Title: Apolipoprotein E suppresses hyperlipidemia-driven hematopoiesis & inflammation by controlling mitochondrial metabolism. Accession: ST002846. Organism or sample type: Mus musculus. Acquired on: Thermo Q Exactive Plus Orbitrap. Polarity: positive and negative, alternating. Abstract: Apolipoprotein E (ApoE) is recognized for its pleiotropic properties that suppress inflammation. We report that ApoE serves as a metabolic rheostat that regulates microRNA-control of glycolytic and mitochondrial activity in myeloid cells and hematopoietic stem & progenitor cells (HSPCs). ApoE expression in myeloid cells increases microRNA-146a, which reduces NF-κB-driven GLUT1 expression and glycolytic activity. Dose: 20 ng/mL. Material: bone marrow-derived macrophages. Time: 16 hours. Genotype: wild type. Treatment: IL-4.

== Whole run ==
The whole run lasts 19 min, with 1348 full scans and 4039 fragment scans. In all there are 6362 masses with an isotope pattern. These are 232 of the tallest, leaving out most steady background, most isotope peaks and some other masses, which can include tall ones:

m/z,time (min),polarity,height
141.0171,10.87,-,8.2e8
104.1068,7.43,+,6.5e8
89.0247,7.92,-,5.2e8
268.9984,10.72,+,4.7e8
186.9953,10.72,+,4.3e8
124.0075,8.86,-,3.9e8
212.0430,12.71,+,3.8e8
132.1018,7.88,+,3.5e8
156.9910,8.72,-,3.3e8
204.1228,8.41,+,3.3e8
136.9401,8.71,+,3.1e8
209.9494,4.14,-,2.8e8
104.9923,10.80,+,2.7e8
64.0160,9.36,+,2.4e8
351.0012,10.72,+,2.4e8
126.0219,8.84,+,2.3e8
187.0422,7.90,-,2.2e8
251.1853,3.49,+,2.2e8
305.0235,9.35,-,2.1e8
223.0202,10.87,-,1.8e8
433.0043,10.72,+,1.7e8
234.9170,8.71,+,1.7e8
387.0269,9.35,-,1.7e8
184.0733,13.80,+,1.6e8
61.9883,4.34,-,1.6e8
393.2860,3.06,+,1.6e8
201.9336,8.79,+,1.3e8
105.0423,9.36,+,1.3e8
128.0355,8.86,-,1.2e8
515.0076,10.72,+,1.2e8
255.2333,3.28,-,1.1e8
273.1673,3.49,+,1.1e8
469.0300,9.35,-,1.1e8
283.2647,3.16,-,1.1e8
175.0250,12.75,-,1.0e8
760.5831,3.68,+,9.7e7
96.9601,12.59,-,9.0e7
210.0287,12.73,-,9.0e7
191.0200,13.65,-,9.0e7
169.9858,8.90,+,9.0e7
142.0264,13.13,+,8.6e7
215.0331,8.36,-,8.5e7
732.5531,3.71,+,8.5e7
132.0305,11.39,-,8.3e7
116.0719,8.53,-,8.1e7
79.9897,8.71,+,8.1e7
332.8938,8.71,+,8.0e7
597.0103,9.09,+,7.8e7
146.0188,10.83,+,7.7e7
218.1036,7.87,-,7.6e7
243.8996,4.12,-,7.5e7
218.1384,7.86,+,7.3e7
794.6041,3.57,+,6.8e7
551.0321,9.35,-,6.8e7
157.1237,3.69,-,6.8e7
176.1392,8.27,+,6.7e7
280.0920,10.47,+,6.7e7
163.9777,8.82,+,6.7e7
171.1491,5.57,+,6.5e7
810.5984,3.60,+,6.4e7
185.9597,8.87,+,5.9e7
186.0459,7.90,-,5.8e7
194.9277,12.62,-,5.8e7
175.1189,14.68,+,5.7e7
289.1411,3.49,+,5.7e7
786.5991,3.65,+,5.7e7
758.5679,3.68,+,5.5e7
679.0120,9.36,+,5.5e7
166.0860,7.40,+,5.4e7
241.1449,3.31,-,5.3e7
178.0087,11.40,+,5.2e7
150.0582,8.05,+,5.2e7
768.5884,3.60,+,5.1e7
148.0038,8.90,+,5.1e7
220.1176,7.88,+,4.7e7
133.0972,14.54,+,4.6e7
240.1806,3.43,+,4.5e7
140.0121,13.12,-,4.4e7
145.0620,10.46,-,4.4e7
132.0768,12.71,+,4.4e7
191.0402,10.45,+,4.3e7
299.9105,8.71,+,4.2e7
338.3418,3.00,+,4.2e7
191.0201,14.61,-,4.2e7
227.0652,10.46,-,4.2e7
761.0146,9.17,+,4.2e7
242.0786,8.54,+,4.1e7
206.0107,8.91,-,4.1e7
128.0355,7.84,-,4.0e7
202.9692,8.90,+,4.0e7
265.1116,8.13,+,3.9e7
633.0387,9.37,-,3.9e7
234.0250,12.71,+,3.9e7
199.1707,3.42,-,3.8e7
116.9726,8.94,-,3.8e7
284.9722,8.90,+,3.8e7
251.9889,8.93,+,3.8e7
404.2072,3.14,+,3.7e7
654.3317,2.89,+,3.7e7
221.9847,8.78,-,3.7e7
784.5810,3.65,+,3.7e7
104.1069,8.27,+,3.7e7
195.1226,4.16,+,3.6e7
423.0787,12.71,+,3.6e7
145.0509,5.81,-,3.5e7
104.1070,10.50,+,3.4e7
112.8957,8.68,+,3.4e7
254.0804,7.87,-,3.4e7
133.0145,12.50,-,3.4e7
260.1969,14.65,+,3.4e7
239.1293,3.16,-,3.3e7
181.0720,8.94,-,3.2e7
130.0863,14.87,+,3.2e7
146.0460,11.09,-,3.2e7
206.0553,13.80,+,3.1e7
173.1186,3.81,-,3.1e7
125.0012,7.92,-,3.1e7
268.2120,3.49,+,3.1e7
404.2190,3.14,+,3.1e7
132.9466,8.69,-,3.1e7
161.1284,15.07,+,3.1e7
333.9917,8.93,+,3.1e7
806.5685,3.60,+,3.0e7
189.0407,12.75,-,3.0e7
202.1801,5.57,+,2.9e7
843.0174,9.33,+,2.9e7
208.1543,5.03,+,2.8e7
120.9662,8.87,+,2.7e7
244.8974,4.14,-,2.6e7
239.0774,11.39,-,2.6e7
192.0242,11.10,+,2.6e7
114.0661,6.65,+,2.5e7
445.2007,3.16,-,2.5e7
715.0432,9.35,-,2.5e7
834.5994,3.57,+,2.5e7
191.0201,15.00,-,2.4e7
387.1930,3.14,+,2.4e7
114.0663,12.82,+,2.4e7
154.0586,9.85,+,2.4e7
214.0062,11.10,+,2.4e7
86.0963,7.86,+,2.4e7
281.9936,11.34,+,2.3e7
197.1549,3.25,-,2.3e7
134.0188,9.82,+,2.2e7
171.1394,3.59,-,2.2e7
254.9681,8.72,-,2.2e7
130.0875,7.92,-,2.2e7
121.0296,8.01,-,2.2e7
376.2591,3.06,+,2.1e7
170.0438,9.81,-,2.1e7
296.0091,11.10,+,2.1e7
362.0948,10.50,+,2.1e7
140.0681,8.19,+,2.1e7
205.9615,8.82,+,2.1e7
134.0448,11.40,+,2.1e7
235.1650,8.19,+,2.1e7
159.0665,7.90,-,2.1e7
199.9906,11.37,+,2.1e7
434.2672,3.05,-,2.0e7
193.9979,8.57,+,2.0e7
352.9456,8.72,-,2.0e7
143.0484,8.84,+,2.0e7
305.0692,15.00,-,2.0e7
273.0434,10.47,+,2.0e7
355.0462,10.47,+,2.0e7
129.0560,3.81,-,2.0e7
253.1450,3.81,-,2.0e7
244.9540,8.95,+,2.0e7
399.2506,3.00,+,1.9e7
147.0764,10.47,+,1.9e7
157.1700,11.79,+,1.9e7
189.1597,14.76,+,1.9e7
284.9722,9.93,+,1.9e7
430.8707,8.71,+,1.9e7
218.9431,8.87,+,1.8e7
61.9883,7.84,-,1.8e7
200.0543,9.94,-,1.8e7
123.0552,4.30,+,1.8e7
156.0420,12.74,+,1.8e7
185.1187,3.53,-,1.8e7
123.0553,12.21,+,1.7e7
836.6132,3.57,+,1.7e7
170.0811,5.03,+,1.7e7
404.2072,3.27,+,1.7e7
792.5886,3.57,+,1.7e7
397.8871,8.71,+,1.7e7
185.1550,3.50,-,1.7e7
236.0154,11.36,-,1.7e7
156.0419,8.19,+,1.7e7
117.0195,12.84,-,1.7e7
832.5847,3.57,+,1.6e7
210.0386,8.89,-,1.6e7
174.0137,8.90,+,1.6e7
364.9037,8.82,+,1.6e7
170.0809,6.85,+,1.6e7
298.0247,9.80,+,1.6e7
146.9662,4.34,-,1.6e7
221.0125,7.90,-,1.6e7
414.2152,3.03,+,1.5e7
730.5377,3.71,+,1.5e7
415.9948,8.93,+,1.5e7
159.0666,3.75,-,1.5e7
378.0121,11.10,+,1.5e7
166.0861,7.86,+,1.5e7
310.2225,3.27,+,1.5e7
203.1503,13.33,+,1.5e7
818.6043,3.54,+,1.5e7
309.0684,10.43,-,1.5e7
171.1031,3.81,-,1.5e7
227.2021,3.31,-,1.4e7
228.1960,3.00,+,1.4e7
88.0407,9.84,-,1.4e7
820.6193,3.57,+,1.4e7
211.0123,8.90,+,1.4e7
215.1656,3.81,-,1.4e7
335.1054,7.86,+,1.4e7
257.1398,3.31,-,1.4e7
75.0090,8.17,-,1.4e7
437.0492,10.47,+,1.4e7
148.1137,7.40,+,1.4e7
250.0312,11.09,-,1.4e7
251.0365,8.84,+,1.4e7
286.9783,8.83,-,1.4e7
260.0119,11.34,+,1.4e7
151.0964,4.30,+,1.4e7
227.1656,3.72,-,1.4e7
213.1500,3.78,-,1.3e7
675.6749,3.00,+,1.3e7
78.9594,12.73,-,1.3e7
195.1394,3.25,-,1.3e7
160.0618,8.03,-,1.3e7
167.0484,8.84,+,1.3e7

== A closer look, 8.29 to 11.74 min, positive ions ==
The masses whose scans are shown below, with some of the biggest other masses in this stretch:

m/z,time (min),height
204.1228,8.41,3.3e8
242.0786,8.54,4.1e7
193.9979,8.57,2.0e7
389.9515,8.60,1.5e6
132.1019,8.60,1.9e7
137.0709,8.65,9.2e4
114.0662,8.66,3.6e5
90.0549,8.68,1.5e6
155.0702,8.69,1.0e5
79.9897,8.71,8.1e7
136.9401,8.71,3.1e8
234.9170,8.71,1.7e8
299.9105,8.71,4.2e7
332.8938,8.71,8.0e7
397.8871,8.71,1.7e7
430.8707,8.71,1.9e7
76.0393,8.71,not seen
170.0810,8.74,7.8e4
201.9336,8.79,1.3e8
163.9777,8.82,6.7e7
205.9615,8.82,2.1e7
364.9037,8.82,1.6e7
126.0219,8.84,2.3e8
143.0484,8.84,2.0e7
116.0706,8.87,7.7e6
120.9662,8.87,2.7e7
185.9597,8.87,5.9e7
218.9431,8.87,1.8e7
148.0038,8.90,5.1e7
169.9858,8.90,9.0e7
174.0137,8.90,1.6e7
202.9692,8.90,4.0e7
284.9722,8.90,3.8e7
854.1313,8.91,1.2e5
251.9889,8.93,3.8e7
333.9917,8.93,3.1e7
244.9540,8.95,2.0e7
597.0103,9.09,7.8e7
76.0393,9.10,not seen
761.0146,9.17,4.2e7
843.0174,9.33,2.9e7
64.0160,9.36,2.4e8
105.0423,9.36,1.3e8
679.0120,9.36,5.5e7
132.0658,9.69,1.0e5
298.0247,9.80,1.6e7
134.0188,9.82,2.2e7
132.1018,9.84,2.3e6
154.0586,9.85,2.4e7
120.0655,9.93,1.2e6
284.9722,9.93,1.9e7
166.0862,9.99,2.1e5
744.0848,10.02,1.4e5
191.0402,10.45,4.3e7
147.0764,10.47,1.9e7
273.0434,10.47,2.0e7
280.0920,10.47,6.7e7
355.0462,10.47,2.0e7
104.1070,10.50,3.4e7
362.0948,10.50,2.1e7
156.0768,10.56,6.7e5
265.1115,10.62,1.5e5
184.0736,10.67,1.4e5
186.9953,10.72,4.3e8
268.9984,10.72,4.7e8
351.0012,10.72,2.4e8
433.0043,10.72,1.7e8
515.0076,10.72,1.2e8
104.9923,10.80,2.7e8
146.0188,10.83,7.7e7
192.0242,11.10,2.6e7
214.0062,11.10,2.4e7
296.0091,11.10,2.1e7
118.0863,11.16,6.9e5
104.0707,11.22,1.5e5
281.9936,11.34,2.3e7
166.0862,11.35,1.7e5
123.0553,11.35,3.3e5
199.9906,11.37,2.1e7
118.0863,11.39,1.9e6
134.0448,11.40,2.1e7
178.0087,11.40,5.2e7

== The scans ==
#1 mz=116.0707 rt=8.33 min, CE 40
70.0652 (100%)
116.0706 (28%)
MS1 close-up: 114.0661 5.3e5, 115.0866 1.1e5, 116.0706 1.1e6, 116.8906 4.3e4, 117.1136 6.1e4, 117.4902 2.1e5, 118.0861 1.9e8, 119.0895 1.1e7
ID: [M+H]+ of C5H9NO2: Proline, O=C(O)C1CCCN1. Likely class: Carboxylic acids and derivatives. A better scan would help confirm this.
Candidates for C5H9NO2 [M+H]+, with the chance of each:
- 0.90 Proline, O=C(O)C1CCCN1
- 0.10 something else
Peak assignments:
- 70.0652: C4H8N+ pyrrolinium (proline/pyrrolidine immonium)
- 116.0706: C5H10NO2+ (precursor)

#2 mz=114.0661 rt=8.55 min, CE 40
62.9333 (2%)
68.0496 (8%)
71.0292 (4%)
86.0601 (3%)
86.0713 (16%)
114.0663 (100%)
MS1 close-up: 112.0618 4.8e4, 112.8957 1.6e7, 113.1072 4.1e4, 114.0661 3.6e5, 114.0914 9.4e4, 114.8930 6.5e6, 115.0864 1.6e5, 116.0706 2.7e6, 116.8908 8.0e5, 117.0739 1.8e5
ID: Composition C4H8N3O+; not identified further.

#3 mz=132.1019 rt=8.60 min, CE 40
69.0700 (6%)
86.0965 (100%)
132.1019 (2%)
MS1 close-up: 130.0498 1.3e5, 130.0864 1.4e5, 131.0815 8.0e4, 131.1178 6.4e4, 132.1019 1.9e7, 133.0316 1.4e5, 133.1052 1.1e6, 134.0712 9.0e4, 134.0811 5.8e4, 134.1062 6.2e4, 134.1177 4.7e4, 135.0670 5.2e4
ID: [M+H]+ of C6H13NO2; a weak lead is Isoleucine, CCC(C)C(N)C(=O)O or something close to it. Likely class: Carboxylic acids and derivatives.
Candidates for C6H13NO2 [M+H]+, with the chance of each:
- 0.32 Isoleucine, CCC(C)C(N)C(=O)O
- 0.09 Leucine, CC(C)CC(N)C(=O)O
- 0.03 Norleucine, CCCCC(N)C(=O)O
- 0.56 something else
Peak assignments:
- 69.0700: C5H9+ (loss of CH5NO2)
- 86.0965: C5H12N+ (loss of CH2O2)
- 132.1019: C6H14NO2+ (precursor)

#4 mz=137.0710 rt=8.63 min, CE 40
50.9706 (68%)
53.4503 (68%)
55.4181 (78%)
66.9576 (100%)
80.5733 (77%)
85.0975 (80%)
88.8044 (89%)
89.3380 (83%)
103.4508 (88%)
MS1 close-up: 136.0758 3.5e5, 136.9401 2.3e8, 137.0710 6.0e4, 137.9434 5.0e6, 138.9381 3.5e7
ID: Composition C7H9N2O+; not identified further. Much of the strong signal is not assigned to this ion. The spectrum may be mixed.

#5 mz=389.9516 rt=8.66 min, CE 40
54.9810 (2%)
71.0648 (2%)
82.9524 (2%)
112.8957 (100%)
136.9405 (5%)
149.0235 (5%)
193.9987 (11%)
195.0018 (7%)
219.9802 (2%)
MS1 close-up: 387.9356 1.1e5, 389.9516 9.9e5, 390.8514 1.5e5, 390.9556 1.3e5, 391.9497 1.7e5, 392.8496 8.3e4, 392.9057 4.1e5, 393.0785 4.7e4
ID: Reads as inorganic or metal-containing ion.

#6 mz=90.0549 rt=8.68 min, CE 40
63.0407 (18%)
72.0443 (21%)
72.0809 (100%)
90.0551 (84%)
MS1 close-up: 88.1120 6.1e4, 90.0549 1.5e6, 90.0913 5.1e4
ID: C3H8NO2+; most likely C3H7NO2 as [M+H]+. No structure assigned.

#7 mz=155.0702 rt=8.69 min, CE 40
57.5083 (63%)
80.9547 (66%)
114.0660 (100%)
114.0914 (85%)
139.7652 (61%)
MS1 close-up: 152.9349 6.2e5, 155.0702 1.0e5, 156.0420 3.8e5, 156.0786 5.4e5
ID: Best ion formula, uncertain: C8H11O3+. Much of the strong signal is not assigned to this ion.

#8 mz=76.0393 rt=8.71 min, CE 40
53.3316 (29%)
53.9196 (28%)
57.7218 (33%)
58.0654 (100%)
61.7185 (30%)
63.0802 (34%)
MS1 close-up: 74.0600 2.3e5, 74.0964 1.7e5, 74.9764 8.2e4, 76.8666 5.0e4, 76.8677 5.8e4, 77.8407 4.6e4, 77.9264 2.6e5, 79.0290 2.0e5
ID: Composition C2H6NO2+; not identified further. Much of the strong signal is not assigned to this ion.

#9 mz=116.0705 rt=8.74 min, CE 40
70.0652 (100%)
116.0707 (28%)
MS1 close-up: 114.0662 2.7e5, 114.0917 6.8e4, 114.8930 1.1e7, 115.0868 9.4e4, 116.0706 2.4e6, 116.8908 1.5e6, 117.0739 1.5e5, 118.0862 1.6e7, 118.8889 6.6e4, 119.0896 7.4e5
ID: C5H10NO2+; most likely C5H9NO2 as [M+H]+. No structure assigned. Likely class: Carboxylic acids and derivatives. A better scan would help confirm this.
Candidates for C5H9NO2 [M+H]+, with the chance of each:
- 0.31 Proline, O=C(O)C1CCCN1
- 0.05 Allylglycine, C=CCC(N)C(=O)O
- 0.64 something else
Peak assignments:
- 70.0652: C4H8N+ (loss of CH2O2)
- 116.0707: C5H10NO2+ (precursor)

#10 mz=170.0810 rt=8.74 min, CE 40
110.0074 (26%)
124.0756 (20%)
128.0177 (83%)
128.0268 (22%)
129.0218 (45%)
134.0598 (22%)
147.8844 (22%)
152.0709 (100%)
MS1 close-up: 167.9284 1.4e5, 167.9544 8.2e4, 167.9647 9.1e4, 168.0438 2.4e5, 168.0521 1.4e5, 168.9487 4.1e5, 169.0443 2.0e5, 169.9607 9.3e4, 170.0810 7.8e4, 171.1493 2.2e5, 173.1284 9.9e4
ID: Tentatively pyridoxine, Cc1ncc(CO)c(CO)c1O (C8H11NO3, [M+H]+). Much of the strong signal is not assigned to this ion. The spectrum may be mixed.

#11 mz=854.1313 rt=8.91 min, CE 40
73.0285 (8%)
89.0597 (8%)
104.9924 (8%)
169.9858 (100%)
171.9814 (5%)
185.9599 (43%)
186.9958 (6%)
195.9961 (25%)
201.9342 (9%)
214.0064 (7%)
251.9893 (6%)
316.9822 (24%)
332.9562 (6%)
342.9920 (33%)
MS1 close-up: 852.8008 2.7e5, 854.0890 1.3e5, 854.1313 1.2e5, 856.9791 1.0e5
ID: By mass alone: 89.0597 C4H9O2+, 73.0285 C3H5O2+. The spectrum may be mixed.

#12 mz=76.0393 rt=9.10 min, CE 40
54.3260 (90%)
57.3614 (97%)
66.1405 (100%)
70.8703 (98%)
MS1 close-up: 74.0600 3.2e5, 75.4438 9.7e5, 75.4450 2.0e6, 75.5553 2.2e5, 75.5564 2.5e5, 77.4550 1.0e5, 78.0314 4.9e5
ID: Best ion formula, uncertain: C2H6NO2+. A better scan would help confirm this. Much of the strong signal is not assigned to this ion.

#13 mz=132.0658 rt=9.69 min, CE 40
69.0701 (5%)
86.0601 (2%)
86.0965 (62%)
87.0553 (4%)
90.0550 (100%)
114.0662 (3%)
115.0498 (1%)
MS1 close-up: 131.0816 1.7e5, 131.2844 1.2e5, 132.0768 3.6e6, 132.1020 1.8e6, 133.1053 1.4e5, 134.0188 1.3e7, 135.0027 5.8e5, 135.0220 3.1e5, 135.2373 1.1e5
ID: C5H10NO3+; most likely C5H9NO3 as [M+H]+. No structure assigned. Likely class: Carboxylic acids and derivatives.
Candidates for C5H9NO3 [M+H]+, with the chance of each:
- 0.50 N-acetylalanine, CC(=O)NC(C)C(=O)O
- 0.50 something else
Peak assignments:
- 90.0550: C3H8NO2+ (loss of C2H2O)

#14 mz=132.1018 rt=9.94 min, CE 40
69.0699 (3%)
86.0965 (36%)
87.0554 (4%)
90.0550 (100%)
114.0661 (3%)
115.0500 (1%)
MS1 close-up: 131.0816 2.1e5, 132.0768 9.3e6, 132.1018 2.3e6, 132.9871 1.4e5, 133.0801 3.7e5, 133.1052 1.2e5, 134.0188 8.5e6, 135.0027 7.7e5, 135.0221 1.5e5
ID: C6H14NO2+; most likely C6H13NO2 as [M+H]+. No structure assigned. Likely class: Carboxylic acids and derivatives.
Peak assignments:
- 86.0965: C5H12N+ (loss of CH2O2)
- 90.0550: C3H8NO2+ (loss of C3H6)

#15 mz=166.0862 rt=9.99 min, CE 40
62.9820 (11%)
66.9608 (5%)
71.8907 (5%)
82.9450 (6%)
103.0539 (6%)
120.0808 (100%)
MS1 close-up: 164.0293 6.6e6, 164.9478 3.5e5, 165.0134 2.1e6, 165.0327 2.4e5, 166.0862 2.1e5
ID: C9H12NO2+; most likely C9H11NO2 as [M+H]+. No structure assigned.
Candidates for C9H11NO2 [M+H]+, with the chance of each:
- 0.30 Phenylalanine, NC(Cc1ccccc1)C(=O)O
- 0.05 Atrolactamide, CC(O)(C(N)=O)c1ccccc1
- 0.65 something else
Peak assignments:
- 103.0539: C8H7+ (loss of CH5NO2)
- 120.0808: C8H10N+ (loss of CH2O2)

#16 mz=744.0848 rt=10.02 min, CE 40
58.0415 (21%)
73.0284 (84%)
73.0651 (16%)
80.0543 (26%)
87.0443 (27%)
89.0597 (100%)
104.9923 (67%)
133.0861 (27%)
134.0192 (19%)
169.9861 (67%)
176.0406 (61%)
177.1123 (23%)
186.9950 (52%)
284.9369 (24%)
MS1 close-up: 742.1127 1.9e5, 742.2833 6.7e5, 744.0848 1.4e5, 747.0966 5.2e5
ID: By mass alone: 133.0861 C6H13O3+, 89.0597 C4H9O2+, 87.0443 C4H7O2+, 73.0651 C4H9O+, 73.0284 C3H5O2+. Often a marker: 133.0861 (polyethylene glycol unit), 89.0597 (polyethylene glycol unit); isomers are possible.

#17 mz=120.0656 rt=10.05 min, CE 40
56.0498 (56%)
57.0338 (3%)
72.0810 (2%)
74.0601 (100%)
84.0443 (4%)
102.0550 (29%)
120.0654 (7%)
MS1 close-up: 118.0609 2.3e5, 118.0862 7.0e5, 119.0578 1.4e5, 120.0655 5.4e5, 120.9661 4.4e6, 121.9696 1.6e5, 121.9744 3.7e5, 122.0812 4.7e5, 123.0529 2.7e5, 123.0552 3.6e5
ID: C4H10NO3+; most likely C4H9NO3 as [M+H]+. No structure assigned.
Peak assignments:
- 56.0498: C3H6N+ (loss of CH2O2 + H2O)
- 74.0601: C3H8NO+ (loss of CH2O2)
- 84.0443: C4H6NO+ (loss of 2 H2O)
- 102.0550: C4H8NO2+ (loss of H2O)
- 120.0654: C4H10NO3+ (precursor)

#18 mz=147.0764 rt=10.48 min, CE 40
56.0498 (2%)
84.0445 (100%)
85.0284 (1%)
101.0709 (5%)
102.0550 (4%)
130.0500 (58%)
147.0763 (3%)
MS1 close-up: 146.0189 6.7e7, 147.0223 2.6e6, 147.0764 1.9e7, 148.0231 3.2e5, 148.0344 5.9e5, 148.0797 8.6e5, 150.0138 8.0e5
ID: [M+H]+, C5H10N2O3, N=C(O)CCC(N)C(=O)O, Glutamine [level 2].
Peak assignments:
- 56.0498: C3H6N+ (loss of C2H5NO3)
- 84.0445: C4H6NO+ (loss of CH5NO2)
- 85.0284: C4H5O2+ (loss of CH6N2O)
- 101.0709: C4H9N2O+ (loss of CH2O2)
- 102.0550: C4H8NO2+ (loss of CH3NO)
- 130.0500: C5H8NO3+ (loss of NH3)
- 147.0763: C5H11N2O3+ (precursor)

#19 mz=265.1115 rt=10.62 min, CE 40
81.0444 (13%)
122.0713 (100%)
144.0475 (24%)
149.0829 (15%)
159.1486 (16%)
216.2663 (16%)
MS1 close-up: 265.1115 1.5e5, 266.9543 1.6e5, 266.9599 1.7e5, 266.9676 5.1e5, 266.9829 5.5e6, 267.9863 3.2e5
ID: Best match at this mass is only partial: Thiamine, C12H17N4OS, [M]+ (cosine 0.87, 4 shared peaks). Ranked ion formulas (unconfirmed): C12H17N4OS+, score 0.80. Under C12H17N4OS+: assigned ions: 149.0829 C7H9N4+, 144.0475 C6H10NOS+, 122.0713 C6H8N3+, 81.0444 C4H5N2+.

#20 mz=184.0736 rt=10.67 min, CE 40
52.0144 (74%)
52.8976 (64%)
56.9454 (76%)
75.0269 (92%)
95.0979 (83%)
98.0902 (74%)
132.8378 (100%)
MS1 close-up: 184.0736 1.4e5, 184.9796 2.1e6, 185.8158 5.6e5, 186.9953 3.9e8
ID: Best ion formula, uncertain: C7H15KNO2+. This ion alone may not settle the call. Much of the strong signal is not assigned to this ion.

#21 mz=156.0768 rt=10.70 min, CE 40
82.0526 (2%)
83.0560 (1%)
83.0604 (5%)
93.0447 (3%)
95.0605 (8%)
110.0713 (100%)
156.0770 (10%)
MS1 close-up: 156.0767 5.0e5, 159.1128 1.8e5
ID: Putatively histidine (C6H9N3O2, [M+H]+): NC(Cc1cnc[nH]1)C(=O)O.
Peak assignments:
- 83.0604: C4H7N2+ (loss of C2H3NO2)
- 93.0447: C5H5N2+ (loss of CH5NO2)
- 95.0605: C5H7N2+ (loss of CH3NO2)
- 110.0713: C5H8N3+ histidine immonium
- 156.0770: C6H10N3O2+ (precursor)

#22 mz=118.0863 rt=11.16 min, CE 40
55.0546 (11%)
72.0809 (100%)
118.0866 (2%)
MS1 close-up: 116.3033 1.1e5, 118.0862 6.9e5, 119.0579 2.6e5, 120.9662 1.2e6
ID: Composition C5H12NO2+; not identified further.
Peak assignments:
- 55.0546: C4H7+ (loss of CH5NO2)
- 72.0809: C4H10N+ (loss of CH2O2)
- 118.0866: C5H12NO2+ (precursor)

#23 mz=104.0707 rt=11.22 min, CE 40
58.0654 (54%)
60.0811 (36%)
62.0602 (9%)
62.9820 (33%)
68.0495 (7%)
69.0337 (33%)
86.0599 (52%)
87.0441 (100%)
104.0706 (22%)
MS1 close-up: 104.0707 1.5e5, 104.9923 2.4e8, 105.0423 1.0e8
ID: C4H10NO2+; most likely C4H9NO2 as [M+H]+. No structure assigned.
Peak assignments:
- 58.0654: C3H8N+ (loss of CH2O2)
- 60.0811: C3H10N+ (loss of CO2)
- 62.0602: C2H8NO+ (loss of C2H2O)
- 68.0495: C4H6N+ (loss of 2 H2O)
- 69.0337: C4H5O+ (loss of H2O + NH3)
- 86.0599: C4H8NO+ (loss of H2O)
- 87.0441: C4H7O2+ (loss of NH3)
- 104.0706: C4H10NO2+ (precursor)

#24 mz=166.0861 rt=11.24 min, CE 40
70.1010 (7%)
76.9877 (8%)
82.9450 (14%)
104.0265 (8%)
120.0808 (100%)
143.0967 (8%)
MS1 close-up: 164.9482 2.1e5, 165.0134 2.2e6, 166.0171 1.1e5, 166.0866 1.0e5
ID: C9H12NO2+; most likely C9H11NO2 as [M+H]+. No structure assigned.
Candidates for C9H11NO2 [M+H]+, with the chance of each:
- 0.15 Phenylalanine, NC(Cc1ccccc1)C(=O)O
- 0.85 something else
Peak assignments:
- 120.0808: C8H10N+ (loss of CH2O2)

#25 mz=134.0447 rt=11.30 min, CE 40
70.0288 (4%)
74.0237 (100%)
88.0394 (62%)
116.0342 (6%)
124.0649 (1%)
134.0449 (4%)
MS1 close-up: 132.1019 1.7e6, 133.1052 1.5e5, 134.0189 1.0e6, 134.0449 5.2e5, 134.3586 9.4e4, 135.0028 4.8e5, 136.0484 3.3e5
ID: [M+H]+ of C4H7NO4: Aspartic acid, NC(CC(=O)O)C(=O)O.
Candidates for C4H7NO4 [M+H]+, with the chance of each:
- 0.97 Aspartic acid, NC(CC(=O)O)C(=O)O
- 0.03 something else
Peak assignments:
- 74.0237: C2H4NO2+ (loss of C2H4O2)
- 88.0394: C3H6NO2+ (loss of CH2O2)
- 116.0342: C4H6NO3+ (loss of H2O)
- 134.0449: C4H8NO4+ (precursor)

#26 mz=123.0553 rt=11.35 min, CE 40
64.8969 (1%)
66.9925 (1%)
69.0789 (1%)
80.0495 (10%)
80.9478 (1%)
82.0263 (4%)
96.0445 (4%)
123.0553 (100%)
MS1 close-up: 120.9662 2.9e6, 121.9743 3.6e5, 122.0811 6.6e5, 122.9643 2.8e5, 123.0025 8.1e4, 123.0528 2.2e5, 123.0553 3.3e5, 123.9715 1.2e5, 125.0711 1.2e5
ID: Composition C6H7N2O+; not identified further.
Peak assignments:
- 80.0495: C5H6N+ (loss of HNCO)
- 96.0445: C5H6NO+ (loss of HCN)
- 123.0553: C6H7N2O+ (precursor)

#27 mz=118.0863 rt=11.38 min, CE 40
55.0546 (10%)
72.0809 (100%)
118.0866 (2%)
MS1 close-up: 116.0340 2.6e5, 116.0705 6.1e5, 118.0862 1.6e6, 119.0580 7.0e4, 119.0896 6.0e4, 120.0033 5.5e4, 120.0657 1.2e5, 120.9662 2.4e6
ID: Composition C5H12NO2+; not identified further. Likely class: Carboxylic acids and derivatives.
Peak assignments:
- 55.0546: C4H7+ (loss of CH5NO2)
- 72.0809: C4H10N+ (loss of CH2O2)
- 118.0866: C5H12NO2+ (precursor)

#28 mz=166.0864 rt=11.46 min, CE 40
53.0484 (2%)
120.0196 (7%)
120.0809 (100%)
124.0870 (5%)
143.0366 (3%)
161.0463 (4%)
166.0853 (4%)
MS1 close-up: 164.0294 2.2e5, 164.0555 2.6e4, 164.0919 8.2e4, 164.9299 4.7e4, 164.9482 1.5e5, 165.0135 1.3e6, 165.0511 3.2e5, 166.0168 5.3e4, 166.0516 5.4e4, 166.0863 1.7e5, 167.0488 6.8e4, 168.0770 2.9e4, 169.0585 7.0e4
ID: C9H12NO2+; most likely C9H11NO2 as [M+H]+. No structure assigned.
Candidates for C9H11NO2 [M+H]+, with the chance of each:
- 0.18 Phenylalanine, NC(Cc1ccccc1)C(=O)O
- 0.82 something else
Peak assignments:
- 120.0809: C8H10N+ (loss of CH2O2)
- 166.0853: C9H12NO2+ (precursor)

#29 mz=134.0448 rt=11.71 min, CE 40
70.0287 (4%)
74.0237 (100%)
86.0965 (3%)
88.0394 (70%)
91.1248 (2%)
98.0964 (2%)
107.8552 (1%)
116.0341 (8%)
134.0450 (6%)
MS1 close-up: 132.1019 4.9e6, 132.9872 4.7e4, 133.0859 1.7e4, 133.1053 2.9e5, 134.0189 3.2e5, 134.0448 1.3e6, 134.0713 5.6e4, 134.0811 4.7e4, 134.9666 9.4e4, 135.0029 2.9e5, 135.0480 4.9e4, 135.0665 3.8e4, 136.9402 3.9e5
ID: [M+H]+ of C4H7NO4: Aspartic acid, NC(CC(=O)O)C(=O)O. Likely class: Carboxylic acids and derivatives.
Candidates for C4H7NO4 [M+H]+, with the chance of each:
- 0.97 Aspartic acid, NC(CC(=O)O)C(=O)O
- 0.03 something else
Peak assignments:
- 74.0237: C2H4NO2+ (loss of C2H4O2)
- 88.0394: C3H6NO2+ (loss of CH2O2)
- 116.0341: C4H6NO3+ (loss of H2O)
- 134.0450: C4H8NO4+ (precursor)

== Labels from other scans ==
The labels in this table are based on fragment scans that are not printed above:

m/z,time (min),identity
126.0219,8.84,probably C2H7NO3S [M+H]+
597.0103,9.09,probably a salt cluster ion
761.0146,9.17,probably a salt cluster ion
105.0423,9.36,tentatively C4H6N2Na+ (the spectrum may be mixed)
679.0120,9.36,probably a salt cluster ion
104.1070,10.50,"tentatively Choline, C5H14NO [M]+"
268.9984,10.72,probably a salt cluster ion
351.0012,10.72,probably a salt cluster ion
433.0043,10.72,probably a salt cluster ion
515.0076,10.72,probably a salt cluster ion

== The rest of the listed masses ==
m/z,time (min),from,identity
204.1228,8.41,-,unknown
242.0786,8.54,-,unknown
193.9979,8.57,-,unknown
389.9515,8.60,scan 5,probably an inorganic or metal-containing ion
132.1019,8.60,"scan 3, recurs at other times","tentatively Isoleucine or an isomer, C6H13NO2 [M+H]+ (perhaps background, or a peak's tail)"
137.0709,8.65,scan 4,probably C7H9N2O+ (the spectrum may be mixed)
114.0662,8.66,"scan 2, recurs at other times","probably C4H8N3O+ (perhaps background, or a peak's tail)"
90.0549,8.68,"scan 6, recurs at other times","probably C3H7NO2 [M+H]+ (perhaps background, or a peak's tail)"
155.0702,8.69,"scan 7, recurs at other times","tentatively C8H11O3+ (the spectrum may be mixed) (perhaps background, or a peak's tail)"
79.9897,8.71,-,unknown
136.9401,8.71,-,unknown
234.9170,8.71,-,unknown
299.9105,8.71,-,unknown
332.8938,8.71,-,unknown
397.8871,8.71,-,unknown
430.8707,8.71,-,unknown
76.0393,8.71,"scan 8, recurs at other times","probably C2H6NO2+ (the spectrum may be mixed) (not in the survey scan, so doubtful) (perhaps background, or a peak's tail)"
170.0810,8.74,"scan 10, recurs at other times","tentatively pyridoxine, C8H11NO3 [M+H]+ (the spectrum may be mixed) (perhaps background, or a peak's tail)"
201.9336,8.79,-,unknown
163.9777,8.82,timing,probably [M+K]+ of the molecule that gives 126.0219 (C2H7NO3S)
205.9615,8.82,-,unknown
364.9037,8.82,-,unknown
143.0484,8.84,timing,probably [M+NH4]+ of the molecule that gives 126.0219 (C2H7NO3S)
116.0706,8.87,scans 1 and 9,"likely Proline, C5H9NO2 [M+H]+"
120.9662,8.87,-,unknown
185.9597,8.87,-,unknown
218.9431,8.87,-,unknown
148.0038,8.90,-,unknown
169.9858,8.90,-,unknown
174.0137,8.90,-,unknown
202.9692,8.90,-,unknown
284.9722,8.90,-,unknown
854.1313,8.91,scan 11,unknown
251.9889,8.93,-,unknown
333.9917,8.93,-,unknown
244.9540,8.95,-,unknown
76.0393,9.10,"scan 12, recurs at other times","tentatively C2H6NO2+ (the spectrum may be mixed) (not in the survey scan, so doubtful) (perhaps background, or a peak's tail)"
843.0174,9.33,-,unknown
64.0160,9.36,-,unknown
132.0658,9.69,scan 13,probably C5H9NO3 [M+H]+
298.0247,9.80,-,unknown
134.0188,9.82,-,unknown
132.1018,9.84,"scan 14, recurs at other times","probably C6H13NO2 [M+H]+ (perhaps background, or a peak's tail)"
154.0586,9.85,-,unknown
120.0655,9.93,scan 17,probably C4H9NO3 [M+H]+
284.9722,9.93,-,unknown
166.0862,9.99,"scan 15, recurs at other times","probably C9H11NO2 [M+H]+ (perhaps background, or a peak's tail)"
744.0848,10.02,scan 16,unknown
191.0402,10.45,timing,probably [M+2Na-H]+ of the molecule that gives 147.0764 (putatively Glutamine)
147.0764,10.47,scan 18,"putatively Glutamine, C5H10N2O3 [M+H]+"
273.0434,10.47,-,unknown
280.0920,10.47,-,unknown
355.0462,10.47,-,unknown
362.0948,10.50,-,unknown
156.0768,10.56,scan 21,"putatively histidine, C6H9N3O2 [M+H]+"
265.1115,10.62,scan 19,unknown
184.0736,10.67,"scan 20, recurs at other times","tentatively C7H15KNO2+ (the spectrum may be mixed) (perhaps background, or a peak's tail)"
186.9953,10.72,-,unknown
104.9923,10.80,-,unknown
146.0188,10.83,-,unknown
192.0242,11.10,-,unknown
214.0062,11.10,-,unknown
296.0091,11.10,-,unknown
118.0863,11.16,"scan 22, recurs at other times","C5H12NO2+ (perhaps background, or a peak's tail)"
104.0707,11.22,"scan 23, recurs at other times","probably C4H9NO2 [M+H]+ (perhaps background, or a peak's tail)"
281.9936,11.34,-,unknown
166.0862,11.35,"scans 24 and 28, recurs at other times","probably C9H11NO2 [M+H]+ (perhaps background, or a peak's tail)"
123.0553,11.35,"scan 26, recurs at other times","C6H7N2O+ (perhaps background, or a peak's tail)"
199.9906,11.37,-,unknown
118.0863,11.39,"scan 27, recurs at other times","C5H12NO2+ (perhaps background, or a peak's tail)"
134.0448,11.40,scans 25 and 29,"Aspartic acid, C4H7NO4 [M+H]+"
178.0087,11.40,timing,probably [M+2Na-H]+ of the molecule that gives 134.0448 (Aspartic acid)

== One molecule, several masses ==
- At 8.84 min, 3 masses probably come from one molecule, C2H7NO3S: 126.0219 [M+H]+, 143.0484 [M+NH4]+ and 163.9777 [M+K]+.
- At 10.47 min, 2 masses probably come from one molecule, putatively Glutamine (C5H10N2O3): 147.0764 [M+H]+ and 191.0402 [M+2Na-H]+.
- At 11.40 min, 2 masses probably come from one molecule, Aspartic acid (C4H7NO4): 134.0448 [M+H]+ and 178.0087 [M+2Na-H]+.